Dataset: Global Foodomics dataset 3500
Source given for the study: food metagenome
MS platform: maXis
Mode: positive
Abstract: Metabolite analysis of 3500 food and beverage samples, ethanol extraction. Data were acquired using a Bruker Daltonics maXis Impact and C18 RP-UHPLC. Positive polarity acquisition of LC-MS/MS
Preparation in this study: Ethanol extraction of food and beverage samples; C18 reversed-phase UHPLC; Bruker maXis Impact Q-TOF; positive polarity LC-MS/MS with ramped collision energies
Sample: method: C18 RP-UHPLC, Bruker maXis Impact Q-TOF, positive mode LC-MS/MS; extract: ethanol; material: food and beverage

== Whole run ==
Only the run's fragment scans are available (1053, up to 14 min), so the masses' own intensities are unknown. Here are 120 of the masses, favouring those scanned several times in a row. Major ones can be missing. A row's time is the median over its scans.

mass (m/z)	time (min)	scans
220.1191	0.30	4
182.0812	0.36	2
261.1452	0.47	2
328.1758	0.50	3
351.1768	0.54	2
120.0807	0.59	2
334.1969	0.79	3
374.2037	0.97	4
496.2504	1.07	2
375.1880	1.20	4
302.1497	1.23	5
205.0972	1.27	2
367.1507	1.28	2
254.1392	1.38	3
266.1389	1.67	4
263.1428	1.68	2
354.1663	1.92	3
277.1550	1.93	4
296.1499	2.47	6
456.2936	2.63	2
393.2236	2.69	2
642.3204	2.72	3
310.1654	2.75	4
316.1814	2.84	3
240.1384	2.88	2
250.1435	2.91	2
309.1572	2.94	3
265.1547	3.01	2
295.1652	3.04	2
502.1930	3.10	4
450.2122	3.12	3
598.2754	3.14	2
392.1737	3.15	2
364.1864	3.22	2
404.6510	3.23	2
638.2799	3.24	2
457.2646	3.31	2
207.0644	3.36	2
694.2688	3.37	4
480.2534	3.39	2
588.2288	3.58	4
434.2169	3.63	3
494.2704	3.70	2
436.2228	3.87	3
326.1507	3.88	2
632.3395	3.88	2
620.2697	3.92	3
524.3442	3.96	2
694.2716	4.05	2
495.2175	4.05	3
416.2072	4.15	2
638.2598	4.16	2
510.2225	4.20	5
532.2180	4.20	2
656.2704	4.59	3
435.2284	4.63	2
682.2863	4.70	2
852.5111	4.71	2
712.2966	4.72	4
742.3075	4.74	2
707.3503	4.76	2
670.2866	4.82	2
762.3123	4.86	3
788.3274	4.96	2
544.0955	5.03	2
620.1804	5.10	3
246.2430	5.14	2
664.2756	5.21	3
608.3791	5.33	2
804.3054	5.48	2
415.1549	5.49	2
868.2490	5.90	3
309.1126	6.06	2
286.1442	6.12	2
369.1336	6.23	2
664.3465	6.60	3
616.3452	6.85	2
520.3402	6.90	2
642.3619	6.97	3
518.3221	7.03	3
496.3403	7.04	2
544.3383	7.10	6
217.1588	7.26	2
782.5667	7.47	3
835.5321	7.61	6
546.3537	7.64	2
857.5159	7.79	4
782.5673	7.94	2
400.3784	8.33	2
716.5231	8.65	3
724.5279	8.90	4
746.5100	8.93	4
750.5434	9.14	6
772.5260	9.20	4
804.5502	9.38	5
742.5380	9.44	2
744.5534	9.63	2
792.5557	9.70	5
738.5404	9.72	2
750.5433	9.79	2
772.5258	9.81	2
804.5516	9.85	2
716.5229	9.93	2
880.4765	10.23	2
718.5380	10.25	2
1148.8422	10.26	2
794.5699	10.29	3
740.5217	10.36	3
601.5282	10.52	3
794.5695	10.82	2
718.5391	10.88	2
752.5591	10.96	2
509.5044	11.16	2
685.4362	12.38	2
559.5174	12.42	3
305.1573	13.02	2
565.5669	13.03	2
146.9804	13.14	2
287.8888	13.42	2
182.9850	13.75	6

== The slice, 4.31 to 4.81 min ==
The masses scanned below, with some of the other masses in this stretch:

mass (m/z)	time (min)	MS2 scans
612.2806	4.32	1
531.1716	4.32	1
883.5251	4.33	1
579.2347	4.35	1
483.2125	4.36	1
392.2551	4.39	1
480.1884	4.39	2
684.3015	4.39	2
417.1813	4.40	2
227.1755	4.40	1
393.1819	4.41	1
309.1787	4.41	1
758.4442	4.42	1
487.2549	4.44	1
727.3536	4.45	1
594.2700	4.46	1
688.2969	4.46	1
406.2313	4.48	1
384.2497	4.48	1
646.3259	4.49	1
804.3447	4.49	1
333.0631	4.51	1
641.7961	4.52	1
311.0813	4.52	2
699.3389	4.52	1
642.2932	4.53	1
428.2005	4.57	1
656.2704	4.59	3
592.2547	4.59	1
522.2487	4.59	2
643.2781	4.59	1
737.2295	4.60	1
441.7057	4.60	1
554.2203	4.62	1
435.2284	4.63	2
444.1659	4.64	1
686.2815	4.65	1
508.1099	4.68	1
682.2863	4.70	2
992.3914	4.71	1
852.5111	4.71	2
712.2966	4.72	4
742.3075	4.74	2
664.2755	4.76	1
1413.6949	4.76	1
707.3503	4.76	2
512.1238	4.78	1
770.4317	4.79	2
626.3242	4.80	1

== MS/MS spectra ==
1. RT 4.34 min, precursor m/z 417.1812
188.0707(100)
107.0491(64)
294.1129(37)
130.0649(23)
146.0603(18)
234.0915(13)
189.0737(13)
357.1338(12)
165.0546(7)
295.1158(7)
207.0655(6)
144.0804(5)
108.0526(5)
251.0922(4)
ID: Likely formula C25H24N2O4 ([M+H]+, ion C25H25N2O4+).
Peaks:
  m/z 107.0491 C7H7O+
  m/z 130.0649 C9H8N+
  m/z 144.0804 C10H10N+
  m/z 146.0603 C9H8NO+
  m/z 165.0546 C9H9O3+
  m/z 188.0707 C11H10NO2+
  m/z 207.0655 C11H11O4+
  m/z 234.0915 C16H12NO+
  m/z 294.1129 C18H16NO3+

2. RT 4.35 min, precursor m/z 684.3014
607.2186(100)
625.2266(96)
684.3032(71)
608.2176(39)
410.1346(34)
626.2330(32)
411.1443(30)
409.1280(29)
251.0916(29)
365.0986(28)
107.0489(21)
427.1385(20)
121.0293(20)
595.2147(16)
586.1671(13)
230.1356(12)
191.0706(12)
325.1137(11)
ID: Precursor loses C3H9N to 625.2266. Low-mass fragments fit 107.0489 C7H7O+.

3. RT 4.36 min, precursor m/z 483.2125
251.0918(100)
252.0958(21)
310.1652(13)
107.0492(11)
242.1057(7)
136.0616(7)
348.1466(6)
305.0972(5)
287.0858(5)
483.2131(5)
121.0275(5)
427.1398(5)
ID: Tentative composition C26H31N2O7+.
Possible structures for C26H30N2O7 [M+H]+ (probability):
  CCOC(=O)C(Cc1c[nH]c2ccccc12)NC(=O)CC1(c2oc(C)cc(=O)c2O)CCOCC1 (in silico) (15%)
  none of these (85%)
Peaks:
  m/z 107.0492 C7H7O+
  m/z 121.0275 C7H5O2+
  m/z 251.0918 C13H15O5+
  m/z 305.0972 C23H13O+
  m/z 310.1652 C16H24NO5+
  m/z 483.2131 precursor

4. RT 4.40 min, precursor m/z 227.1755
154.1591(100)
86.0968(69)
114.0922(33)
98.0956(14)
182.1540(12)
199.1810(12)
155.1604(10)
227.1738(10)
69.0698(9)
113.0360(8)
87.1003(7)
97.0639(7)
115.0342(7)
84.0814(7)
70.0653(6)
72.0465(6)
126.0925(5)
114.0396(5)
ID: Likely formula C12H22N2O2 ([M+H]+, ion C12H23N2O2+).
Possible structures for C12H22N2O2 [M+H]+ (probability):
  Cyclo(L-leucyl-leucyl), CC(C)CC1NC(=O)C(CC(C)C)NC1=O (51%)
  Cyclo-(Leu-Ile), CCC(C)C1N=C(O)C(CC(C)C)N=C1O (4%)
  none of these (45%)
Peaks:
  m/z 69.0698 C5H9+
  m/z 70.0653 C4H8N+
  m/z 84.0814 C5H10N+
  m/z 86.0968 C5H12N+
  m/z 97.0639 C6H9O+
  m/z 98.0956 C6H12N+
  m/z 114.0922 C6H12NO+
  m/z 154.1591 C10H20N+ (C2H3NO2 lost)
  m/z 182.1540 C11H20NO+ (CH3NO lost)
  m/z 199.1810 C11H23N2O+ (CO lost)
  m/z 227.1738 precursor

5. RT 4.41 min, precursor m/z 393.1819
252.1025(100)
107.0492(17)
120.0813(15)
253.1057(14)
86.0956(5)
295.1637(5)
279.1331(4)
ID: Low-mass fragments fit 120.0813 C8H10N+, 107.0492 C7H7O+.

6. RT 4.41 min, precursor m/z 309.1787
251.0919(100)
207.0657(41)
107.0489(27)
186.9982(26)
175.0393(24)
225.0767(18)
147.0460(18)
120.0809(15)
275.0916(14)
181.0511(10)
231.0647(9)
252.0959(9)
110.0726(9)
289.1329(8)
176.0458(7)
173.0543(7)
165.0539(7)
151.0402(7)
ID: Low-mass fragments fit 107.0489 C7H7O+.

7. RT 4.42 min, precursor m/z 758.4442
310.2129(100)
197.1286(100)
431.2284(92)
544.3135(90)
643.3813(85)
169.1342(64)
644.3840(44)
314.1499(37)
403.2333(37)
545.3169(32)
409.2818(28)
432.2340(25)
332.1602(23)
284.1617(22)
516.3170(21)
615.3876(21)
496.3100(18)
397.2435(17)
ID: Likely formula C38H59N7O9 ([M+H]+, ion C38H60N7O9+). Likely class: Polypeptides.
Possible structures for C38H59N7O9 [M+H]+ (probability):
  CC(C)CC(NC(=O)C(NC(=O)C1CCCN1C(=O)C(CO)NC(=O)C(N)Cc1ccccc1)C(C)C)C(=O)NC(C(=O)N1CCCC1C(=O)O)C(C)C (in silico) (13%)
  CCC(C)C(NC(=O)C(NC(=O)C1CCCN1C(=O)C(CO)NC(=O)C(N)Cc1ccccc1)C(C)C)C(=O)NC(C(=O)N1CCCC1C(=O)O)C(C)C (in silico) (4%)
  none of these (83%)
Peaks:
  m/z 169.1342 C9H17N2O+
  m/z 197.1286 C10H17N2O2+
  m/z 284.1617 C14H18N7+
  m/z 310.2129 C16H28N3O3+
  m/z 314.1499 C17H20N3O3+
  m/z 332.1602 C17H22N3O4+
  m/z 409.2818 C21H37N4O4+
  m/z 496.3100 C19H42N7O8+
  m/z 544.3135 C28H42N5O6+
  m/z 643.3813 C33H51N6O7+

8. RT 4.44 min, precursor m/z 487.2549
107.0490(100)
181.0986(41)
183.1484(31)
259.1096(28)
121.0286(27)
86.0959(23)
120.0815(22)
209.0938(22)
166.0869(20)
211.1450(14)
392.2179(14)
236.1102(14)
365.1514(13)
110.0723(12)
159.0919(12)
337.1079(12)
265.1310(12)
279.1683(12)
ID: Low-mass fragments fit 159.0919 C10H11N2+, 107.0490 C7H7O+, 86.0959 C5H12N+.

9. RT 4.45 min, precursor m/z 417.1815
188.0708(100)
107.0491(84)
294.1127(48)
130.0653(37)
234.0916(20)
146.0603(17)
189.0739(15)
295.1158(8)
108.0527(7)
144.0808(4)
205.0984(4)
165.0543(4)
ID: Likely formula C25H24N2O4 ([M+H]+, ion C25H25N2O4+).
Peaks:
  m/z 107.0491 C7H7O+
  m/z 130.0653 C9H8N+
  m/z 144.0808 C10H10N+
  m/z 146.0603 C9H8NO+
  m/z 165.0543 C9H9O3+
  m/z 188.0708 C11H10NO2+
  m/z 234.0916 C16H12NO+
  m/z 294.1127 C18H16NO3+

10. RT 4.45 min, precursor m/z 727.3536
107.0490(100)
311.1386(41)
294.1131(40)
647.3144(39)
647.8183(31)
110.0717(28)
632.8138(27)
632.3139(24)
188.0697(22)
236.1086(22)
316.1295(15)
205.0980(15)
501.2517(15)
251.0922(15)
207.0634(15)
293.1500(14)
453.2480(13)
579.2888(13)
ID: Formula C39H44F2N8O4 ([M+H]+), rings plus double bonds: 21. No structure assigned.
Peaks:
  m/z 107.0490 C7H7O+
  m/z 251.0922 C14H11N4O+

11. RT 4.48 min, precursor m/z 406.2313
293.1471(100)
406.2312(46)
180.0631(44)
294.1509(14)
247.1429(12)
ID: Likely formula C19H33N3O5 ([M+Na]+, ion C19H33N3NaO5+).
Peaks:
  m/z 180.0631 C7H11NNaO3+
  m/z 293.1471 C13H22N2NaO4+
  m/z 406.2312 precursor

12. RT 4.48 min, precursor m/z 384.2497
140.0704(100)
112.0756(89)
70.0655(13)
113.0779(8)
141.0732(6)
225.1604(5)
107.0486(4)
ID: Comes out with scan 11, and together they fit one molecule, C19H33N3O5, as [M+Na]+ there and [M+H]+ here. That would make the ion C19H34N3O5+.
Peaks:
  m/z 70.0655 C4H8N+
  m/z 107.0486 C7H7O+
  m/z 112.0756 C6H10NO+
  m/z 140.0704 C7H10NO2+
  m/z 225.1604 C12H21N2O2+

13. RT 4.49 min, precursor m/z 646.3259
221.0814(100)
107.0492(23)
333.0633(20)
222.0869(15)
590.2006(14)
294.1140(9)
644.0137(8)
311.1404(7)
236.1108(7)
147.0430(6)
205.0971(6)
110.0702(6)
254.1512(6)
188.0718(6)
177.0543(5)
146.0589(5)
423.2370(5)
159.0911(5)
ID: Low-mass fragments fit 159.0911 C10H11N2+, 107.0492 C7H7O+.

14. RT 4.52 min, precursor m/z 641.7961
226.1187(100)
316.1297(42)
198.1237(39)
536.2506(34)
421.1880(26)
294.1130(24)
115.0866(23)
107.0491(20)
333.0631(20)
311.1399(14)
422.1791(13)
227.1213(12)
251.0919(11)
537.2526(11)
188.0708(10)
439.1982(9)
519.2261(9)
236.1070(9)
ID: Low-mass fragments fit 115.0866 C5H11N2O+, 107.0491 C7H7O+.

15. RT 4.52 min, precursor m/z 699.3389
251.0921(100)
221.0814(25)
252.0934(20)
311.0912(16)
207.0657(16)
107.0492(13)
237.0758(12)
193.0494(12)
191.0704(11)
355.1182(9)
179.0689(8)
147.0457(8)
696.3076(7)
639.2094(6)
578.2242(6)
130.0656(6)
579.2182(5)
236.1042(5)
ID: Low-mass fragments fit 130.0656 C9H8N+, 107.0492 C7H7O+.

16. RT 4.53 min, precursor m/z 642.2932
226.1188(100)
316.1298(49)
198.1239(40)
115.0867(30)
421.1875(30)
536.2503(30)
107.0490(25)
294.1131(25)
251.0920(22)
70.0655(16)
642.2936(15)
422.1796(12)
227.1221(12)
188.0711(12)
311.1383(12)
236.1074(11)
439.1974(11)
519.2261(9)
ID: Low-mass fragments fit 115.0867 C5H11N2O+, 107.0490 C7H7O+, 70.0655 C4H8N+.

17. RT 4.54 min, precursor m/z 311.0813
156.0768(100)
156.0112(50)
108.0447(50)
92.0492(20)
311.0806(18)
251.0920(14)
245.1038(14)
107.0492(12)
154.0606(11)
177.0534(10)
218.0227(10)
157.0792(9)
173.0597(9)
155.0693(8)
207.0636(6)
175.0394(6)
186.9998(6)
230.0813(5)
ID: The ion is C12H15N4O4S+. Likely class: Benzene and substituted derivatives.
Peaks:
  m/z 92.0492 C6H6N+
  m/z 107.0492 C7H7O+
  m/z 108.0447 C6H6NO+
  m/z 154.0606 C6H8N3O2+
  m/z 156.0112 C6H6NO2S+
  m/z 156.0768 C6H10N3O2+
  m/z 175.0394 C10H7O3+
  m/z 177.0534 C8H7N3O2+•
  m/z 218.0227 C6H8N3O4S+ (C6H7N lost)
  m/z 245.1038 C12H13N4O2+ (H2O2S lost)
  m/z 311.0806 precursor

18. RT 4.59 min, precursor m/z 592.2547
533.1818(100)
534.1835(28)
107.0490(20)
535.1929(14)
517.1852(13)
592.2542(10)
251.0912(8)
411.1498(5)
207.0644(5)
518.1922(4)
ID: Precursor loses C3H9N to 533.1818. Low-mass fragments fit 107.0490 C7H7O+.

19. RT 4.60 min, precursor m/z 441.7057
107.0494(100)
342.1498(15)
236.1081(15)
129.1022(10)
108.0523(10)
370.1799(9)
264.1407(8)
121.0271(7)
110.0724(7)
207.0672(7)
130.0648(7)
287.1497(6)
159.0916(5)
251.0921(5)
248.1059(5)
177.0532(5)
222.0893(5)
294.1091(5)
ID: Low-mass fragments fit 159.0916 C10H11N2+, 130.0648 C9H8N+, 129.1022 C6H13N2O+, 107.0494 C7H7O+.

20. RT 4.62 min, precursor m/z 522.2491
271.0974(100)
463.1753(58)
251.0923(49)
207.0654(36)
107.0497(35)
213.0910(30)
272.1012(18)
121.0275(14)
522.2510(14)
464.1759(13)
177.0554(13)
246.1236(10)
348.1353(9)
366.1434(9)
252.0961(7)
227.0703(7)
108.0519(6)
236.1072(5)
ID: Precursor loses C3H9N to 463.1753. Low-mass fragments fit 107.0497 C7H7O+.

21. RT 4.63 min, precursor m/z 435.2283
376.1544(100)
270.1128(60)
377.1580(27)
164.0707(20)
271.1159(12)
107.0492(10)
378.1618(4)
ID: Precursor loses C3H9N to 376.1544. Low-mass fragments fit 107.0492 C7H7O+.

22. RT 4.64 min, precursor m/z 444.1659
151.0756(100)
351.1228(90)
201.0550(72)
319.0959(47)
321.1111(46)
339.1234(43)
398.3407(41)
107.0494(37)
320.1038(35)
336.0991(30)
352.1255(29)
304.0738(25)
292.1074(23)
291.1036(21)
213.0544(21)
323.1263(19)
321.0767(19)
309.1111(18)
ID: The ion is C23H26NO8+.
Peaks:
  m/z 107.0494 C7H7O+
  m/z 151.0756 C9H11O2+
  m/z 201.0550 C12H9O3+
  m/z 213.0544 C13H9O3+
  m/z 291.1036 C22H13N+•
  m/z 309.1111 C19H17O4+
  m/z 319.0959 C20H15O4+
  m/z 320.1038 C20H16O4+•
  m/z 321.1111 C20H17O4+
  m/z 336.0991 C20H16O5+•
  m/z 339.1234 C20H19O5+
  m/z 351.1228 C21H19O5+ (C2H7NO3 lost)

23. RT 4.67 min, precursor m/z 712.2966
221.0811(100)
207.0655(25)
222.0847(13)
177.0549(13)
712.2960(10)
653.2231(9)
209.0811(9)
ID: Tentative composition C37H46NO13+.
Peaks:
  m/z 177.0549 C10H9O3+
  m/z 207.0655 C11H11O4+
  m/z 209.0811 C11H13O4+
  m/z 221.0811 C12H13O4+
  m/z 653.2231 C34H37O13+ (C3H9N lost)
  m/z 712.2960 precursor

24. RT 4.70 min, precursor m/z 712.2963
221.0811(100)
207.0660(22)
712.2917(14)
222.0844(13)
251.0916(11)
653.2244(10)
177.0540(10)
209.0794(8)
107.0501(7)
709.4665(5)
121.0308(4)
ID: Tentative composition C37H46NO13+.
Peaks:
  m/z 107.0501 C7H7O+
  m/z 177.0540 C10H9O3+
  m/z 207.0660 C11H11O4+
  m/z 221.0811 C12H13O4+
  m/z 251.0916 C13H15O5+
  m/z 653.2244 C34H37O13+ (C3H9N lost)

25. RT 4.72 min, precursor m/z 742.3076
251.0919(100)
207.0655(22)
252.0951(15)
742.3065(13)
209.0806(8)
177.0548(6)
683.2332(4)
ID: Tentative composition C38H48NO14+. This ion alone may not settle the call.
Peaks:
  m/z 177.0548 C10H9O3+
  m/z 207.0655 C11H11O4+
  m/z 209.0806 C11H13O4+
  m/z 251.0919 C13H15O5+
  m/z 683.2332 C35H39O14+ (C3H9N lost)
  m/z 742.3065 precursor

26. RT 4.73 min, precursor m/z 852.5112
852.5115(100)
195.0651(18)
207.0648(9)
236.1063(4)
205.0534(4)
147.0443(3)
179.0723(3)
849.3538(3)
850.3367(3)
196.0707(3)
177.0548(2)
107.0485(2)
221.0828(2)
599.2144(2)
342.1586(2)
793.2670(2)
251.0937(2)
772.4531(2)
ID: Tentative composition C45H74NO14+.
Peaks:
  m/z 107.0485 C7H7O+
  m/z 147.0443 C9H7O2+
  m/z 177.0548 C10H9O3+
  m/z 179.0723 C13H9N+•
  m/z 195.0651 C10H11O4+
  m/z 207.0648 C11H11O4+
  m/z 221.0828 C15H11NO+•
  m/z 236.1063 C16H14NO+
  m/z 251.0937 C16H13NO2+•
  m/z 852.5115 precursor

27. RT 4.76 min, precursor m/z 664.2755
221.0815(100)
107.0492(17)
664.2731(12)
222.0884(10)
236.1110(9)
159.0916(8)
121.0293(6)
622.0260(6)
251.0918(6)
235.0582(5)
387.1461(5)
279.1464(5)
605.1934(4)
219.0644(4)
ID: Low-mass fragments fit 159.0916 C10H11N2+, 107.0492 C7H7O+.

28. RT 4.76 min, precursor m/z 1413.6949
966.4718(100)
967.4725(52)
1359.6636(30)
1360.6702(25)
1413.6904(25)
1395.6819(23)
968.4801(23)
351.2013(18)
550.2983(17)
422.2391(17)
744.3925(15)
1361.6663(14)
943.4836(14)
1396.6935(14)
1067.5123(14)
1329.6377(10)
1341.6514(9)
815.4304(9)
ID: Precursor loses H2O to 1395.6819, 3 H2O to 1359.6636.

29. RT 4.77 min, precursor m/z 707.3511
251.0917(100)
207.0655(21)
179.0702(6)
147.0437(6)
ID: Ranked ion formulas (unconfirmed): C37H52N2NaO10+, score 0.19.

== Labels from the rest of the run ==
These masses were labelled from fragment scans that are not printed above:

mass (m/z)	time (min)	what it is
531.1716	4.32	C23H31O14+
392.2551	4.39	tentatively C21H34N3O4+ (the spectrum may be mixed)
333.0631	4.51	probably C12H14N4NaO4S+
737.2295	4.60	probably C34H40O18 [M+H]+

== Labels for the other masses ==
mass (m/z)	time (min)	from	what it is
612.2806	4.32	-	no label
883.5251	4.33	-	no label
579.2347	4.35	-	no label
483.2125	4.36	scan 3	tentatively C26H31N2O7+
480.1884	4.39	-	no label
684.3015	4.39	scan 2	no label
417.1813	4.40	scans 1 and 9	probably C25H24N2O4 [M+H]+
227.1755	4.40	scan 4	probably C12H22N2O2 [M+H]+
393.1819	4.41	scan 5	no label
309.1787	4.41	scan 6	no label
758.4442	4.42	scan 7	probably C38H59N7O9 [M+H]+
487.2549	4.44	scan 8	no label
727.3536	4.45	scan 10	probably C39H44F2N8O4 [M+H]+
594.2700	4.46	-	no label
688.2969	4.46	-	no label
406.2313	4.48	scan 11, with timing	probably [M+Na]+ of the molecule that gives 384.2497 (C19H33N3O5)
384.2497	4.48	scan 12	probably C19H33N3O5 [M+H]+
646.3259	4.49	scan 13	no label
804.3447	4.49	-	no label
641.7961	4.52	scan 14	no label
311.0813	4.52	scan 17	C12H15N4O4S+
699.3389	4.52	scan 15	no label
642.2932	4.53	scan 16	no label
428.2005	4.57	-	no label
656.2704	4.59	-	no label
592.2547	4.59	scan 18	no label
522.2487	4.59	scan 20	no label
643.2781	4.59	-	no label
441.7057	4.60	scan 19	no label
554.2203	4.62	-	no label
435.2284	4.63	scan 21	no label
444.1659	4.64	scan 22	C23H26NO8+
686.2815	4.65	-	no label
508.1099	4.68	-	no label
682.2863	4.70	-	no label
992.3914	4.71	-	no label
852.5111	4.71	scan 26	tentatively C45H74NO14+
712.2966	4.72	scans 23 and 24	tentatively C37H46NO13+
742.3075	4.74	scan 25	tentatively C38H48NO14+
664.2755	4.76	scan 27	no label
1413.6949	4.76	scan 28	no label
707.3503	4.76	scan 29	no label
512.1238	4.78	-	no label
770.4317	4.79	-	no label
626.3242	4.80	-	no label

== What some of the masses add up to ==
- At 4.48 min, 2 masses probably come from one molecule, C19H33N3O5: 384.2497 [M+H]+ and 406.2313 [M+Na]+.